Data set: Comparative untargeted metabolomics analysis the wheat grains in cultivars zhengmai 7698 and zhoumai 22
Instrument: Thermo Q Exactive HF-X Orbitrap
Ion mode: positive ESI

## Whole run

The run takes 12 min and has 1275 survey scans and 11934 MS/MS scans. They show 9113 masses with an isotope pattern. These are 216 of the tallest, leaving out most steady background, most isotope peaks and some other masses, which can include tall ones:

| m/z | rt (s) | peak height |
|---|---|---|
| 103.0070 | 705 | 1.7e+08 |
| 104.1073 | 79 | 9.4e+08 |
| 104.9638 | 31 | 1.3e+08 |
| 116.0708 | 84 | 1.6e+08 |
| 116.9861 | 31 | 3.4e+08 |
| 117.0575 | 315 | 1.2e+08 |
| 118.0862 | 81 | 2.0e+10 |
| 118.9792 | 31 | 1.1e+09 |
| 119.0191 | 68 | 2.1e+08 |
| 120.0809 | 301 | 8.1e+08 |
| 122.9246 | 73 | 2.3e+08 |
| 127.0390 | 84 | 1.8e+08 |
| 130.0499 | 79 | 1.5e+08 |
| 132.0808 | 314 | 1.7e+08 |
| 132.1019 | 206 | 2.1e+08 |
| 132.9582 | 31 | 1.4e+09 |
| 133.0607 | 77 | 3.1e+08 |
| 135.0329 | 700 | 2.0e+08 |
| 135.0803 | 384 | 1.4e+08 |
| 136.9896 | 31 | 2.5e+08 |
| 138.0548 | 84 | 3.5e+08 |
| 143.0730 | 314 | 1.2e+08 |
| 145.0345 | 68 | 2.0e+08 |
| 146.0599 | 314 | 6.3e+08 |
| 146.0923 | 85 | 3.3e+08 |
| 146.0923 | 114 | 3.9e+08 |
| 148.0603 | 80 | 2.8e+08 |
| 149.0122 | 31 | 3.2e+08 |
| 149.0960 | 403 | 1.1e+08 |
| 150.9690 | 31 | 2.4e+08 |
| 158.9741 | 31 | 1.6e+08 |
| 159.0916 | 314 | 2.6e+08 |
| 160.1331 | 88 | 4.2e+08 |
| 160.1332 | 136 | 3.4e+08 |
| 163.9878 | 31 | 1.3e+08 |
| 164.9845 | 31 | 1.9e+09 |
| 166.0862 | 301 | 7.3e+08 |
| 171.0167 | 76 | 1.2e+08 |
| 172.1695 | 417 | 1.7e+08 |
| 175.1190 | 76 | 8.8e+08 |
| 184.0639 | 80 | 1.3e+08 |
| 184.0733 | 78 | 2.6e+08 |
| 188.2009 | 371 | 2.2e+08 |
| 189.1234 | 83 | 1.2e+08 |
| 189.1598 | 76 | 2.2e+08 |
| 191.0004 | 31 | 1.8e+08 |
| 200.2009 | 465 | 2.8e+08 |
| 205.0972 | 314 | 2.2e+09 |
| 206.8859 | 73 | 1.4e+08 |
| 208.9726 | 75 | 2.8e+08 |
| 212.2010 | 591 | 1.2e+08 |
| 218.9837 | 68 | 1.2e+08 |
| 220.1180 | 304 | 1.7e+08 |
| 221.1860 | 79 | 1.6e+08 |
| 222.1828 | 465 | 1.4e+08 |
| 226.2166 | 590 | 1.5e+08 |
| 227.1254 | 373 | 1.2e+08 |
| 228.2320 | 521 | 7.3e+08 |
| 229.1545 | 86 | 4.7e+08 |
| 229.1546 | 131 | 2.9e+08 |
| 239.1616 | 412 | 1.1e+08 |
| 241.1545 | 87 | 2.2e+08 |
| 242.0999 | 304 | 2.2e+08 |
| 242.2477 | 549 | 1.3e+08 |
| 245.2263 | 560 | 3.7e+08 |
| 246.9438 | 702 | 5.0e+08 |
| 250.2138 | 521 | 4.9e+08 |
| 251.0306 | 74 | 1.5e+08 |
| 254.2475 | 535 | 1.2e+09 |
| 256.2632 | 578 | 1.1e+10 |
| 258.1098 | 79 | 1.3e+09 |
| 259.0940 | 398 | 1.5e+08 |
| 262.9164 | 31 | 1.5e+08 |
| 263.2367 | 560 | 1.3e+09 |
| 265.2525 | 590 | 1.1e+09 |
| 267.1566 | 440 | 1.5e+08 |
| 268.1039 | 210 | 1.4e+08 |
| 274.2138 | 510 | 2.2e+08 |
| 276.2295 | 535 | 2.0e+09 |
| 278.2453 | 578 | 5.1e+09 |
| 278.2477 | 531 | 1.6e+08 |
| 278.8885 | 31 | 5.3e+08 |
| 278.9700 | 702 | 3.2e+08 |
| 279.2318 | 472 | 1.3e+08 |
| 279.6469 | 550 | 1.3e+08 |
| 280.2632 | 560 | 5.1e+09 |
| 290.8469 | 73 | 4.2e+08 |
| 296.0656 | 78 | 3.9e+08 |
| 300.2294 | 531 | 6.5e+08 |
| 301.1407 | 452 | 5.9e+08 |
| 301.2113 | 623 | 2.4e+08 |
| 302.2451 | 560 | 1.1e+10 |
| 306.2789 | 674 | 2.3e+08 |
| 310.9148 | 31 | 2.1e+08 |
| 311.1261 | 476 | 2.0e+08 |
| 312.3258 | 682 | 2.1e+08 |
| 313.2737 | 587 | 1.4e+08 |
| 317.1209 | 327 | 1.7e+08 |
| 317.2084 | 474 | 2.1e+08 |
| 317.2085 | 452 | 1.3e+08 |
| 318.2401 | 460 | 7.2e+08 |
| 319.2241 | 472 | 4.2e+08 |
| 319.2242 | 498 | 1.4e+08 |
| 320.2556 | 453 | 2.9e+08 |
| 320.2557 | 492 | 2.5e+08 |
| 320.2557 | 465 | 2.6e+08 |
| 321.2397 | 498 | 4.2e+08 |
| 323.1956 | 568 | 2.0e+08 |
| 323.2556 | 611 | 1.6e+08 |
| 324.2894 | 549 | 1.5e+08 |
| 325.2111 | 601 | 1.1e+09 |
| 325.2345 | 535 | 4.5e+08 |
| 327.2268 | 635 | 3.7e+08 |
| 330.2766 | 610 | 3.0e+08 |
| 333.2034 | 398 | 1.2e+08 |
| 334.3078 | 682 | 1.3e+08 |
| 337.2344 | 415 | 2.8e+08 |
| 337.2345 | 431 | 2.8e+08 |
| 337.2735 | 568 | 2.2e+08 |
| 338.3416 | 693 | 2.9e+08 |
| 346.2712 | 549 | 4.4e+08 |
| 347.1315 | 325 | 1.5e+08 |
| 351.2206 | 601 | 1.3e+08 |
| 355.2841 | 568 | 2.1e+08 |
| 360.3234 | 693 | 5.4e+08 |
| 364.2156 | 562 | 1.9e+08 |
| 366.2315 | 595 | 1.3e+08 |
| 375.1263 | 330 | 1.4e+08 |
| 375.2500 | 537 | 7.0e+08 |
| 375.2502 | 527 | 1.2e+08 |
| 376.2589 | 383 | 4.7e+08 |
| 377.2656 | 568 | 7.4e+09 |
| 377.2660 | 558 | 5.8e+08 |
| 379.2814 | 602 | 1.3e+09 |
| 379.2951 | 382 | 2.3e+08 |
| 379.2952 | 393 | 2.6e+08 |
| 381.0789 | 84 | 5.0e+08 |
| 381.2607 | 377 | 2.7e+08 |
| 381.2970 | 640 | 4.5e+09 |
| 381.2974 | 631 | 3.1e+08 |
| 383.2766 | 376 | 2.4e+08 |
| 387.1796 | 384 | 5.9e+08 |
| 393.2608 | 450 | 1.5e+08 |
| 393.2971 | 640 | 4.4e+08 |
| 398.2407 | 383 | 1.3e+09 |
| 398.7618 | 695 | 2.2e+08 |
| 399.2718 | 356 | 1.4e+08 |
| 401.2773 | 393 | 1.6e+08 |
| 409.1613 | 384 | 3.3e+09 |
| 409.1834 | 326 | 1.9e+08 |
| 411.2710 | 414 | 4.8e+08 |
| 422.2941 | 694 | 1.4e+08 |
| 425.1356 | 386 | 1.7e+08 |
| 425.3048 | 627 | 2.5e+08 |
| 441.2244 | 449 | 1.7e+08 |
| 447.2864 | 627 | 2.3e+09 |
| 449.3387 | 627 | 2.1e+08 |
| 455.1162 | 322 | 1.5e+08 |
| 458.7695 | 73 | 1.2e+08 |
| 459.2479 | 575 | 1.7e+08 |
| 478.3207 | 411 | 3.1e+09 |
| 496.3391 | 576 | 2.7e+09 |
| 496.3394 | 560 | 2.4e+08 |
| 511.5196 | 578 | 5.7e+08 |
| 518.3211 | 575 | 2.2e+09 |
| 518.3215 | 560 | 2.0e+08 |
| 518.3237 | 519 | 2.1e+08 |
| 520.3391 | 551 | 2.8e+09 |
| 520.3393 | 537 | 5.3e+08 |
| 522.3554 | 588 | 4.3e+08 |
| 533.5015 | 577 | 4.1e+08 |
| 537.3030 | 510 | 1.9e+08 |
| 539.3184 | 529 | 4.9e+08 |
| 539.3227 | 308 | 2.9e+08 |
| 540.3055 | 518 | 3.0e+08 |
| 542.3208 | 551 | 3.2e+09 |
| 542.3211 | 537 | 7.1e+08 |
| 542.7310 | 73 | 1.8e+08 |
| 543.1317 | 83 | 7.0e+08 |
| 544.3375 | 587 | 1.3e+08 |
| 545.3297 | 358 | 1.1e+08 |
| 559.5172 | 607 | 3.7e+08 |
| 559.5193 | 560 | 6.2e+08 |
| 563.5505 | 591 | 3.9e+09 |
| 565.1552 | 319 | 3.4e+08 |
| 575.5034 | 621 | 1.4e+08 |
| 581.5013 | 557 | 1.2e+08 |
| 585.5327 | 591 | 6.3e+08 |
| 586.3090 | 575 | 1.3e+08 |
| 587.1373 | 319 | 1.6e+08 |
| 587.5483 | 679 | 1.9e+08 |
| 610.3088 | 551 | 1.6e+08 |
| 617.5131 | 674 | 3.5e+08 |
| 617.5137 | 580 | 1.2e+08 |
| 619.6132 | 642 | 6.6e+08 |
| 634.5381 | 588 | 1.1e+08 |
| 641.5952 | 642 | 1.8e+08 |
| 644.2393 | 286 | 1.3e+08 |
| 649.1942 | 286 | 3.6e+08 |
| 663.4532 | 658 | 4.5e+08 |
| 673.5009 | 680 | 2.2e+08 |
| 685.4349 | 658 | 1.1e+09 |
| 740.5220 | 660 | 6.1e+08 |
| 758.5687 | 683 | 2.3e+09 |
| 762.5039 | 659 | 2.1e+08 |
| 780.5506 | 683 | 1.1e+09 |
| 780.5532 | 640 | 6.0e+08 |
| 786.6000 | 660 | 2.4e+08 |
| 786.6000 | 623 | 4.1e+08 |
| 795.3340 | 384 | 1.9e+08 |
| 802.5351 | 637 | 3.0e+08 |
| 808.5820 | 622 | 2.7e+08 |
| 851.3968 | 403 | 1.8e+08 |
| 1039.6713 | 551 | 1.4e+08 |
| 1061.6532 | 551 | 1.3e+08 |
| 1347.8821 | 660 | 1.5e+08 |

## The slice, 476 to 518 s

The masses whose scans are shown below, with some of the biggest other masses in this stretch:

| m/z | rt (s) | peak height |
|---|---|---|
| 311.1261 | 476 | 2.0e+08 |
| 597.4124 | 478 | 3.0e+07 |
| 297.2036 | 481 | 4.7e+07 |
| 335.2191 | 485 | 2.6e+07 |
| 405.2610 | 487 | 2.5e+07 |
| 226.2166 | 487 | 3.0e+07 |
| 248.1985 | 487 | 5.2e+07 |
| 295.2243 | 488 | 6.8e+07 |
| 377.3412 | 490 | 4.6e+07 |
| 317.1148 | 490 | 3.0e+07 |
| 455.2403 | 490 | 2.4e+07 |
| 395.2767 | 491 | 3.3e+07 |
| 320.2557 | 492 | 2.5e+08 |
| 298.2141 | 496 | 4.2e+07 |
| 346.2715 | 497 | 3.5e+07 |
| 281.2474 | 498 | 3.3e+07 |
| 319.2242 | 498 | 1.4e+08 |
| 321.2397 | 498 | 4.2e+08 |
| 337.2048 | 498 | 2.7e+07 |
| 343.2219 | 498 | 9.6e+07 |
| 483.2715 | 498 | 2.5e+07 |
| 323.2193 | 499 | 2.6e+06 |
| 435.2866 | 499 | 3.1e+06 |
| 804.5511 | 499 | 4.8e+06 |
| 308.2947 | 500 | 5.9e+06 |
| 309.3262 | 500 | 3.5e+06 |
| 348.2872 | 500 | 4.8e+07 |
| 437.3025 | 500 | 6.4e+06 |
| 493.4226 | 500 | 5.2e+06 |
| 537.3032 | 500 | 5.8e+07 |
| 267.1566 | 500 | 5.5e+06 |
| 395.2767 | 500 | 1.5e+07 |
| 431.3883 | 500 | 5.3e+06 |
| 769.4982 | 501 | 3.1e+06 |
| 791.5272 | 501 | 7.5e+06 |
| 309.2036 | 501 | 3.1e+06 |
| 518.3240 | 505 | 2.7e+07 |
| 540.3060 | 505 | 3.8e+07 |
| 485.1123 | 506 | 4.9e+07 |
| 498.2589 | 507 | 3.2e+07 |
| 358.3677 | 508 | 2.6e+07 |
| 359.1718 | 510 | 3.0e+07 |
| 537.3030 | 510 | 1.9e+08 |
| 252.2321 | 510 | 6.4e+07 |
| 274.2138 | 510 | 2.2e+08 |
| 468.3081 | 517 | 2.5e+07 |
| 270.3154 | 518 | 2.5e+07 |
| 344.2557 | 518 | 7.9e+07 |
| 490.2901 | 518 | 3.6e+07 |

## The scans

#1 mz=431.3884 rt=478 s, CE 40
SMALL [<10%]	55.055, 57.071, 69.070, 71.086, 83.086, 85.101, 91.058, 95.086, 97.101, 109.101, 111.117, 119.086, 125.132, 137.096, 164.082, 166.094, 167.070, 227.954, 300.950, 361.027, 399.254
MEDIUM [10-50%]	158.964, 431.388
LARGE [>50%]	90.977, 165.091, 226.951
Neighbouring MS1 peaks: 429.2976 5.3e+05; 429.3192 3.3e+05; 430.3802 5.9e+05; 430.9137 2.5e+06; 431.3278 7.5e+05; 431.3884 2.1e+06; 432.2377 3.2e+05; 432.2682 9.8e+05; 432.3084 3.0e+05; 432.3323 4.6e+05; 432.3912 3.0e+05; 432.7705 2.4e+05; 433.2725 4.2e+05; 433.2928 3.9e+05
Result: Ion formula C29H51O2+; adduct and structure open. Much of the strong signal is not assigned to this ion. The spectrum may be mixed.

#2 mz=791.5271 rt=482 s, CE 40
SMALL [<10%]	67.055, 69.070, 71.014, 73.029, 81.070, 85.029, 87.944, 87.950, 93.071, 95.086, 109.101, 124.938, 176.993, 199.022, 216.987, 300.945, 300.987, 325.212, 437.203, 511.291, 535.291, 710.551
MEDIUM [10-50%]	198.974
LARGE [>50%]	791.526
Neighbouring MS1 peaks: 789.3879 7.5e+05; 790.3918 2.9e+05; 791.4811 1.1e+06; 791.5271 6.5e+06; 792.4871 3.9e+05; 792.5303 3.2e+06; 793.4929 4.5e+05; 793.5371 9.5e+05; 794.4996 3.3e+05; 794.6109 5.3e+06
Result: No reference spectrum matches. No formula scored well. Small ions: 109.101 C8H13+, 95.086 C7H11+, 81.070 C6H9+, 71.014 C3H3O2+, 69.070 C5H9+, 67.055 C5H7+.

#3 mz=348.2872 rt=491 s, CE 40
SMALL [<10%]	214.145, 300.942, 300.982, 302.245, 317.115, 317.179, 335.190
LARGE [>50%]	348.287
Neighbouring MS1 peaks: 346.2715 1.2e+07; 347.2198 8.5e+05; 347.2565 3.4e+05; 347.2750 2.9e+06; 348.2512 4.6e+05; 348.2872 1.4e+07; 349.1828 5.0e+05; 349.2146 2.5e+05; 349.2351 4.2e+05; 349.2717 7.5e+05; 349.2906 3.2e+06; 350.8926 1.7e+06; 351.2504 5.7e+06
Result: Best ion formula, uncertain: C20H39NNaO2+.

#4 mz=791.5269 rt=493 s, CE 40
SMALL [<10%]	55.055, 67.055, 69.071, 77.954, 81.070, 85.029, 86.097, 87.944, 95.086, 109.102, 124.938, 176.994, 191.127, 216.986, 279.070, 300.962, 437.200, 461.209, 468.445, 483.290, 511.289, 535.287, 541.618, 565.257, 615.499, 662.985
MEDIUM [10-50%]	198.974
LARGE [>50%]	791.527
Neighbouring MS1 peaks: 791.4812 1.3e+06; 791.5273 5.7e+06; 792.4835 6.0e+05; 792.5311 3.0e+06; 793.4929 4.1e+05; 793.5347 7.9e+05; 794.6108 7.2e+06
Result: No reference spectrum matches. No formula scored well. Small ions: 109.102 C8H13+, 95.086 C7H11+, 85.029 C4H5O2+, 81.070 C6H9+, 67.055 C5H7+.

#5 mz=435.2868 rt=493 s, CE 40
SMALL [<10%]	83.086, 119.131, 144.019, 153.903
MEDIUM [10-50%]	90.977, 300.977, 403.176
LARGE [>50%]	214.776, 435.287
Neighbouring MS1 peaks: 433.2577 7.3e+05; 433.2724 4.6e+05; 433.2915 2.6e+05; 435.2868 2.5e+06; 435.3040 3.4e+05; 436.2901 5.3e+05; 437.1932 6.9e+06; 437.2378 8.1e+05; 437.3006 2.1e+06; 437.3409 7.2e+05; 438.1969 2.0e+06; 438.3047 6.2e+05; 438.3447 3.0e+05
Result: Best ion formula, uncertain: C27H40NaO3+. Another ion of the same compound would help confirm this. Much of the strong signal is not assigned to this ion.

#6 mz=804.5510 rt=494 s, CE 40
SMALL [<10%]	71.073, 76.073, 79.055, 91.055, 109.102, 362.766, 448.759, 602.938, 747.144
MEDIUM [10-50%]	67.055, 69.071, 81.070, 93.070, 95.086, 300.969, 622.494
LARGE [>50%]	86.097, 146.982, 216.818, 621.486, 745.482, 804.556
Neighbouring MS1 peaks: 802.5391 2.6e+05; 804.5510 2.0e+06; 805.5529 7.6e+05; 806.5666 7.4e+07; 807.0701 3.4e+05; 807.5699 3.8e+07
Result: A weak lead: PC 36:4, C44H80NO8P, [M+Na]+. Confidence 0.57.
Peak assignments: 67.055: C5H7+; 69.071: C5H9+; 79.055: C6H7+; 81.070: C6H9+; 86.097: C5H12N+; 91.055: C7H7+; 93.070: C7H9+; 95.086: C7H11+; 109.102: C8H13+; 146.982: C2H5NaO4P+; 622.494: C35H70NNaO4P+; 745.482: C41H71NaO8P+; 804.556: C44H80NNaO8P+ precursor

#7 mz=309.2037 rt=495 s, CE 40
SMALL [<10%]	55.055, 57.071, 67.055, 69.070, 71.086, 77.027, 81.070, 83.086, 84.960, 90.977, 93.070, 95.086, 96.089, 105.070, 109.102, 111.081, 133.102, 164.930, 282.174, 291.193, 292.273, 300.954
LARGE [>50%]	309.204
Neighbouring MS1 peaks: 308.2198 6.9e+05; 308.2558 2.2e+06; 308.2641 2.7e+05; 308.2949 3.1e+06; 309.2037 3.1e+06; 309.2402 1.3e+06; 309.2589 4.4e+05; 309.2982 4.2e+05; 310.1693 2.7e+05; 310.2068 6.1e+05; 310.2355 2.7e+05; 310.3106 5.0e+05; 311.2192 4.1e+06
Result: C16H30NaO4+; most likely C16H30O4 as [M+Na]+. No structure assigned. This scan alone may not settle the call. Confidence 0.72.
Peak assignments: 55.055: C4H7+; 57.071: C4H9+; 67.055: C5H7+; 69.070: C5H9+; 71.086: C5H11+; 81.070: C6H9+; 83.086: C6H11+; 93.070: C7H9+; 95.086: C7H11+; 105.070: C8H9+; 109.102: C8H13+; 111.081: C7H11O+; 133.102: C10H13+; 291.193: C16H28NaO3+; 309.204: C16H30NaO4+ precursor

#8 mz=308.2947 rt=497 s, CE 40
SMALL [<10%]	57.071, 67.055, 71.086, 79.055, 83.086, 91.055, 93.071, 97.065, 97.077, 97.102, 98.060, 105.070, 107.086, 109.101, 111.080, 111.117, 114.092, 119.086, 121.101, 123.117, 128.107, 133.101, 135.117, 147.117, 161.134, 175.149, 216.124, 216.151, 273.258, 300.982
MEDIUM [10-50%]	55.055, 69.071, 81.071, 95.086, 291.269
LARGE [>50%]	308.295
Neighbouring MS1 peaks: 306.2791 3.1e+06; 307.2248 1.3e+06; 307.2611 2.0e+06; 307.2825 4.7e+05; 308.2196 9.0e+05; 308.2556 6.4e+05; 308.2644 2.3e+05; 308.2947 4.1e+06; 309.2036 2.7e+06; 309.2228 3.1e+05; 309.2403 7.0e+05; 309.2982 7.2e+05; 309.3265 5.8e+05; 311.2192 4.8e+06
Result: C20H38NO+; most likely C20H37NO as [M+H]+. No structure assigned. Confidence 0.74.
Peak assignments: 55.055: C4H7+; 57.071: C4H9+; 67.055: C5H7+; 69.071: C5H9+; 71.086: C5H11+; 79.055: C6H7+; 81.071: C6H9+; 83.086: C6H11+; 91.055: C7H7+; 93.071: C7H9+; 95.086: C7H11+; 97.065: C6H9O+; 97.102: C7H13+; 98.060: C5H8NO+; 105.070: C8H9+; 107.086: C8H11+; 109.101: C8H13+; 111.080: C7H11O+; 111.117: C8H15+; 114.092: C6H12NO+; 119.086: C9H11+; 121.101: C9H13+; 123.117: C9H15+; 128.107: C7H14NO+; 133.101: C10H13+; 135.117: C10H15+; 147.117: C11H15+; 161.134: C12H17+; 273.258: C20H33+; 291.269: C20H35O+; 308.295: C20H38NO+ precursor

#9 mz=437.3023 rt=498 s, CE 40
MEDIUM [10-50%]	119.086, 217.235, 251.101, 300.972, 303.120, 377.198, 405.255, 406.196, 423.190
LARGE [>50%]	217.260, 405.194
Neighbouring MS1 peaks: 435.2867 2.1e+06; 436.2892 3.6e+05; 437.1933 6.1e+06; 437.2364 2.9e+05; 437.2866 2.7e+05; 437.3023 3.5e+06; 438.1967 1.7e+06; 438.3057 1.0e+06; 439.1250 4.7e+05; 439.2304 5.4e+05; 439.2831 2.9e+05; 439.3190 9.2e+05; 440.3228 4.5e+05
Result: Ion formula C27H42NaO3+; adduct and structure open. Another ion of the same compound would help confirm this. The spectrum may be mixed.

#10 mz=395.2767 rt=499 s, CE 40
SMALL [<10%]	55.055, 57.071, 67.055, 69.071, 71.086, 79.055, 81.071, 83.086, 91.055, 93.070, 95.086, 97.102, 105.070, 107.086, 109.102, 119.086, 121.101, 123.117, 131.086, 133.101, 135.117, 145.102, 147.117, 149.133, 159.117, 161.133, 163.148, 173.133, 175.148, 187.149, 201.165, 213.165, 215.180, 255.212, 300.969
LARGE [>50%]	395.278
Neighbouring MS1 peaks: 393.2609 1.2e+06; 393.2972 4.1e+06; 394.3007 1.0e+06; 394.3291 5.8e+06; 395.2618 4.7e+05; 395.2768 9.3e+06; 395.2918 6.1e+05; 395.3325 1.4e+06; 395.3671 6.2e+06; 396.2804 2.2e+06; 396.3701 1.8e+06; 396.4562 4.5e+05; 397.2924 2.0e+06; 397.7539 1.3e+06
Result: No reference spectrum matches. Ranked ion formulas (unconfirmed): C21H40NaO5+ 0.14. Small ions: 173.133 C13H17+, 163.148 C12H19+, 161.133 C12H17+, 159.117 C12H15+, 149.133 C11H17+, 147.117 C11H15+, 145.102 C11H13+, 135.117 C10H15+, 133.101 C10H13+, 131.086 C10H11+, 123.117 C9H15+, 121.101 C9H13+, 119.086 C9H11+, 109.102 C8H13+, 107.086 C8H11+, 105.070 C8H9+, 97.102 C7H13+, 95.086 C7H11+, 93.070 C7H9+, 91.055 C7H7+, 83.086 C6H11+, 81.071 C6H9+, 79.055 C6H7+, 71.086 C5H11+, 69.071 C5H9+, 67.055 C5H7+, 57.071 C4H9+, 55.055 C4H7+.

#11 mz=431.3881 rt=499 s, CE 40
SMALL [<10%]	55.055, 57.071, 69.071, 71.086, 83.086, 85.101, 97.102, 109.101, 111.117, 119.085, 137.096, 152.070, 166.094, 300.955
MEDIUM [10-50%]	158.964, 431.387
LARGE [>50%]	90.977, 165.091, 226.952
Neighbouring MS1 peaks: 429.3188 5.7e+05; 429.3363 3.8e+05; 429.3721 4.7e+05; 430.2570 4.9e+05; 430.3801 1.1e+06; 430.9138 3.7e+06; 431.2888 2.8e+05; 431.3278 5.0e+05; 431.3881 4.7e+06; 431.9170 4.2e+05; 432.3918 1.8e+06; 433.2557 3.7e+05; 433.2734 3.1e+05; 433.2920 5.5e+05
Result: Likely alpha-Tocopherol, Cc1c(C)c2c(c(C)c1O)CCC(C)(CCCC(C)CCCC(C)CCCC(C)C)O2 or a close isomer (C29H50O2, [M+H]+). Much of the strong signal is not assigned to this ion. The spectrum may be mixed.

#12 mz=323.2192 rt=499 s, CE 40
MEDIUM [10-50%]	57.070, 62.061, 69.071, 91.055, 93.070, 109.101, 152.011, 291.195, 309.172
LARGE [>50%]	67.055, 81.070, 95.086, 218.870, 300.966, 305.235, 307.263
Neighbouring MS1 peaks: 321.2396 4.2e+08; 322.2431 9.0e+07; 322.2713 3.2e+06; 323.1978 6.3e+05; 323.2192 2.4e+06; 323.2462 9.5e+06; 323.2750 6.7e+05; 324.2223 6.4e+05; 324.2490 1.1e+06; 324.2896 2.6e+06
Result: Ion formula C17H32NaO4+; adduct and structure open. Another ion of the same compound would help confirm this. Confidence 0.91. The spectrum may be mixed.
Peak assignments: 57.070: C4H9+; 67.055: C5H7+; 69.071: C5H9+; 81.070: C6H9+; 91.055: C7H7+; 93.070: C7H9+; 95.086: C7H11+; 109.101: C8H13+; 291.195: C16H28NaO3+

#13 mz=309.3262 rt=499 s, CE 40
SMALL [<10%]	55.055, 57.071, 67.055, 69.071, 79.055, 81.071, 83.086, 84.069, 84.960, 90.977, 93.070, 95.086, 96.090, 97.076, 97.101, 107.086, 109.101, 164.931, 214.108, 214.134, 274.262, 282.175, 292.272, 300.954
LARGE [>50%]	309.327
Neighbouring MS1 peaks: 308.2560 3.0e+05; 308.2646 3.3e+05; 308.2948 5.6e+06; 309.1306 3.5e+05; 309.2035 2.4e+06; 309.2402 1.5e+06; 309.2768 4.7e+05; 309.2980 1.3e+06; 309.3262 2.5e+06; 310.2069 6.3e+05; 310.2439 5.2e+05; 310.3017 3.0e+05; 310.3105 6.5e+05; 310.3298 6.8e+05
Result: C20H41N2+; most likely C20H40N2 as [M+H]+. No structure assigned. Confidence 0.86. The spectrum may be mixed.
Peak assignments: 55.055: C4H7+; 57.071: C4H9+; 67.055: C5H7+; 69.071: C5H9+; 79.055: C6H7+; 81.071: C6H9+; 83.086: C6H11+; 93.070: C7H9+; 95.086: C7H11+; 97.076: C5H9N2+; 97.101: C7H13+; 107.086: C8H11+; 109.101: C8H13+; 309.327: C20H41N2+ precursor
Chance of each structure for C20H40N2 [M+H]+: 2-heptadecyl-4,5-dihydro-1H-imidazole, CCCCCCCCCCCCCCCCCC1=NCCN1 (0.28); 2-(15-methylhexadecyl)-4,5-dihydro-1H-imidazole, CC(C)CCCCCCCCCCCCCCC1=NCCN1 (0.08); not listed (0.64)

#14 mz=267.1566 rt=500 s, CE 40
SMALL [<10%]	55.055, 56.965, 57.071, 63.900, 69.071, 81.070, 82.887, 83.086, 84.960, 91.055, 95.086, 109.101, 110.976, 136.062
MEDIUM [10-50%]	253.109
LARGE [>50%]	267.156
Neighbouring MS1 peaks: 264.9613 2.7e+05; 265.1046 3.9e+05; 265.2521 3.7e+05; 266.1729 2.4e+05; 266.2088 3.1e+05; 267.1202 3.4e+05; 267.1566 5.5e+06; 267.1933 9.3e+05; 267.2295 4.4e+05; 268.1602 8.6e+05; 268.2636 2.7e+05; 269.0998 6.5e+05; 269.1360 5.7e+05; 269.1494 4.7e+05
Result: C13H24NaO4+; most likely C13H24O4 as [M+Na]+. No structure assigned.

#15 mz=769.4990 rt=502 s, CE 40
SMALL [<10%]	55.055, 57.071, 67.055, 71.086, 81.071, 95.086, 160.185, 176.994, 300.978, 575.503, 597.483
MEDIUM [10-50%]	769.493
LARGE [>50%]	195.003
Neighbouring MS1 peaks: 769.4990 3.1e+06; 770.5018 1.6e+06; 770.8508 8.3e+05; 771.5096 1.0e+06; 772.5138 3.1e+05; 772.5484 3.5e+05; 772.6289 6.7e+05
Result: C40H75NaO10P+; most likely C40H75O10P as [M+Na]+. No structure assigned. Confidence 0.95. Class: Glycerophospholipids.
Peak assignments: 57.071: C4H9+; 67.055: C5H7+; 81.071: C6H9+; 95.086: C7H11+; 195.003: C3H9NaO6P+; 769.493: C40H75NaO10P+ precursor

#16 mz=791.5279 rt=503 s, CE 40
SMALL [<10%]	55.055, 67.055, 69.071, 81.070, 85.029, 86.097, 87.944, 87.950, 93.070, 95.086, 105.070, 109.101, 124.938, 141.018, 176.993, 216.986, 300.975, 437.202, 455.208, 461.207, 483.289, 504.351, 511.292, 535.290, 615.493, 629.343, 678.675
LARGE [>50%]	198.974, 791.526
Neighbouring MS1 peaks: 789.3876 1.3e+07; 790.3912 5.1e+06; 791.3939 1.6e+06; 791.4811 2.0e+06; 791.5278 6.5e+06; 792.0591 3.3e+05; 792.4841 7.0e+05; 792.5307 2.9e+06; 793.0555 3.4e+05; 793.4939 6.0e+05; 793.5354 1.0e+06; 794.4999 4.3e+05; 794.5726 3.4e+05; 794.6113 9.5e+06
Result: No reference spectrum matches. No formula scored well. Small ions: 95.086 C7H11+, 81.070 C6H9+, 67.055 C5H7+.

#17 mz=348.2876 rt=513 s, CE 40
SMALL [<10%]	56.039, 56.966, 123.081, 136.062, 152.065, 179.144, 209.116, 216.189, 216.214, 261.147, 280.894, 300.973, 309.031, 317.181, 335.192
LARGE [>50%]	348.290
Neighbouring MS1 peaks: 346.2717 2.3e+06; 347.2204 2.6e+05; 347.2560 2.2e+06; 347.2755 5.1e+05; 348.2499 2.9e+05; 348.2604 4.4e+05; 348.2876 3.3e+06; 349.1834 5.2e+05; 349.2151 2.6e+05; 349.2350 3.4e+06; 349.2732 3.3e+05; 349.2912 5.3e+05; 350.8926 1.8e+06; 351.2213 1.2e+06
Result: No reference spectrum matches. No formula scored well. Small ions: 136.062 C5H6N5+, 123.081 C8H11O+.

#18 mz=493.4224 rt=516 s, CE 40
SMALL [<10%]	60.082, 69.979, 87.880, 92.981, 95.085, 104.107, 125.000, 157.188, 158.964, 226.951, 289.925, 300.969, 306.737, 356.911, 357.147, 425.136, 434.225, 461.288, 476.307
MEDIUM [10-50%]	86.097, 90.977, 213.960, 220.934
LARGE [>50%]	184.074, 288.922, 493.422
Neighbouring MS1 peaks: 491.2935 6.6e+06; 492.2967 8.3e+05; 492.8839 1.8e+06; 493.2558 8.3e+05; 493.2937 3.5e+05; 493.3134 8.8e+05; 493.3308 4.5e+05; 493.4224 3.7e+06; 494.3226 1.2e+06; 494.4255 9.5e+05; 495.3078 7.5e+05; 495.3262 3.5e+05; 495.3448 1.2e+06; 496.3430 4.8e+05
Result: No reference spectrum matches. No formula scored well. Small ions: 104.107 C5H14NO+, 86.097 C5H12N+. The spectrum may be mixed.

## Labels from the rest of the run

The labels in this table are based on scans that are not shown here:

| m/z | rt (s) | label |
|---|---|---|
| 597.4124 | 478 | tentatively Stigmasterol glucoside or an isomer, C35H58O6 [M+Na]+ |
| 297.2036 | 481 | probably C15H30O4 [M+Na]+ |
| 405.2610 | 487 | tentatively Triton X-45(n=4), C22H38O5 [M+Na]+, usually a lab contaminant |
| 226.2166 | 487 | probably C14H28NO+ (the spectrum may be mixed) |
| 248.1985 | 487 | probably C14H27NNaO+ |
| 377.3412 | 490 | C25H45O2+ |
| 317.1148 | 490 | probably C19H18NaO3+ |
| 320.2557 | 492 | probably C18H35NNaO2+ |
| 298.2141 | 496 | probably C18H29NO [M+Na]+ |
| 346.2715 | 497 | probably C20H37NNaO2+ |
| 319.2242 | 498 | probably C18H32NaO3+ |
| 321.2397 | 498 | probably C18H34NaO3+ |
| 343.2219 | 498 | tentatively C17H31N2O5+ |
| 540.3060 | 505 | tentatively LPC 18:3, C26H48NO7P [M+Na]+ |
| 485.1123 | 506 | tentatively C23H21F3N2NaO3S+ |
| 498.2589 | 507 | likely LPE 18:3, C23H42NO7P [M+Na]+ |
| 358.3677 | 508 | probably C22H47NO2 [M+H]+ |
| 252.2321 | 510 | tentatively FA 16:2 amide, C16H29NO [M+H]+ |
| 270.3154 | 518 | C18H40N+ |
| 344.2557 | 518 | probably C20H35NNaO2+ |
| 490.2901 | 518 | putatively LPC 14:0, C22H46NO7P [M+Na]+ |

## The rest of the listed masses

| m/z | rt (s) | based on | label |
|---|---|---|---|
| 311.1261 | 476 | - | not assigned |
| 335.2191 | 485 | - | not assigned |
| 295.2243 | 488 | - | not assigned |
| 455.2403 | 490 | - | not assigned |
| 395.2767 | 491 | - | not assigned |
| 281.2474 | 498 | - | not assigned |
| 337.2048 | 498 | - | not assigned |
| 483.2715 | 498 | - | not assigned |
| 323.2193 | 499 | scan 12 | probably C17H32NaO4+ (the spectrum may be mixed) |
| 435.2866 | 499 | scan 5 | tentatively C27H40NaO3+ (the spectrum may be mixed) |
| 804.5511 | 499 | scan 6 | tentatively PC 36:4, C44H80NO8P [M+Na]+ |
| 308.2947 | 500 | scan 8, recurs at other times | probably C20H37NO [M+H]+ (perhaps background, or a peak's tail) |
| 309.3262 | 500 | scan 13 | probably C20H40N2 [M+H]+ (the spectrum may be mixed) |
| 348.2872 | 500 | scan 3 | tentatively C20H39NNaO2+ |
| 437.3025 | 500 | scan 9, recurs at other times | probably C27H42NaO3+ (the spectrum may be mixed) (perhaps background, or a peak's tail) |
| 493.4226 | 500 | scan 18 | not assigned |
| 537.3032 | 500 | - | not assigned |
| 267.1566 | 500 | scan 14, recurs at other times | probably C13H24O4 [M+Na]+ (perhaps background, or a peak's tail) |
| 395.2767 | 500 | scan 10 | not assigned |
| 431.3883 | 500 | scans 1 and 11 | likely alpha-Tocopherol or an isomer, C29H50O2 [M+H]+ (the spectrum may be mixed) |
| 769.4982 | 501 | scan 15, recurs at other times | probably C40H75O10P [M+Na]+ (perhaps background, or a peak's tail) |
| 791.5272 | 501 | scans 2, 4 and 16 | not assigned |
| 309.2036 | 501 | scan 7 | probably C16H30O4 [M+Na]+ |
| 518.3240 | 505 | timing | probably [M+H]+ of the molecule that gives 540.3060 (tentatively LPC 18:3) |
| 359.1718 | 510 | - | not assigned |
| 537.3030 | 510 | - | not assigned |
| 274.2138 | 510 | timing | probably [M+Na]+ of the molecule that gives 252.2321 (tentatively FA 16:2 amide) |
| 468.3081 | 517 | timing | probably [M+H]+ of the molecule that gives 490.2901 (putatively LPC 14:0) |

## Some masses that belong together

- At 505 s, 2 masses probably come from one molecule, tentatively LPC 18:3 (C26H48NO7P): 540.3060 [M+Na]+ and 518.3240 [M+H]+.
- At 510 s, 2 masses probably come from one molecule, tentatively FA 16:2 amide (C16H29NO): 252.2321 [M+H]+ and 274.2138 [M+Na]+.
- At 518 s, 2 masses probably come from one molecule, putatively LPC 14:0 (C22H46NO7P): 490.2901 [M+Na]+ and 468.3081 [M+H]+.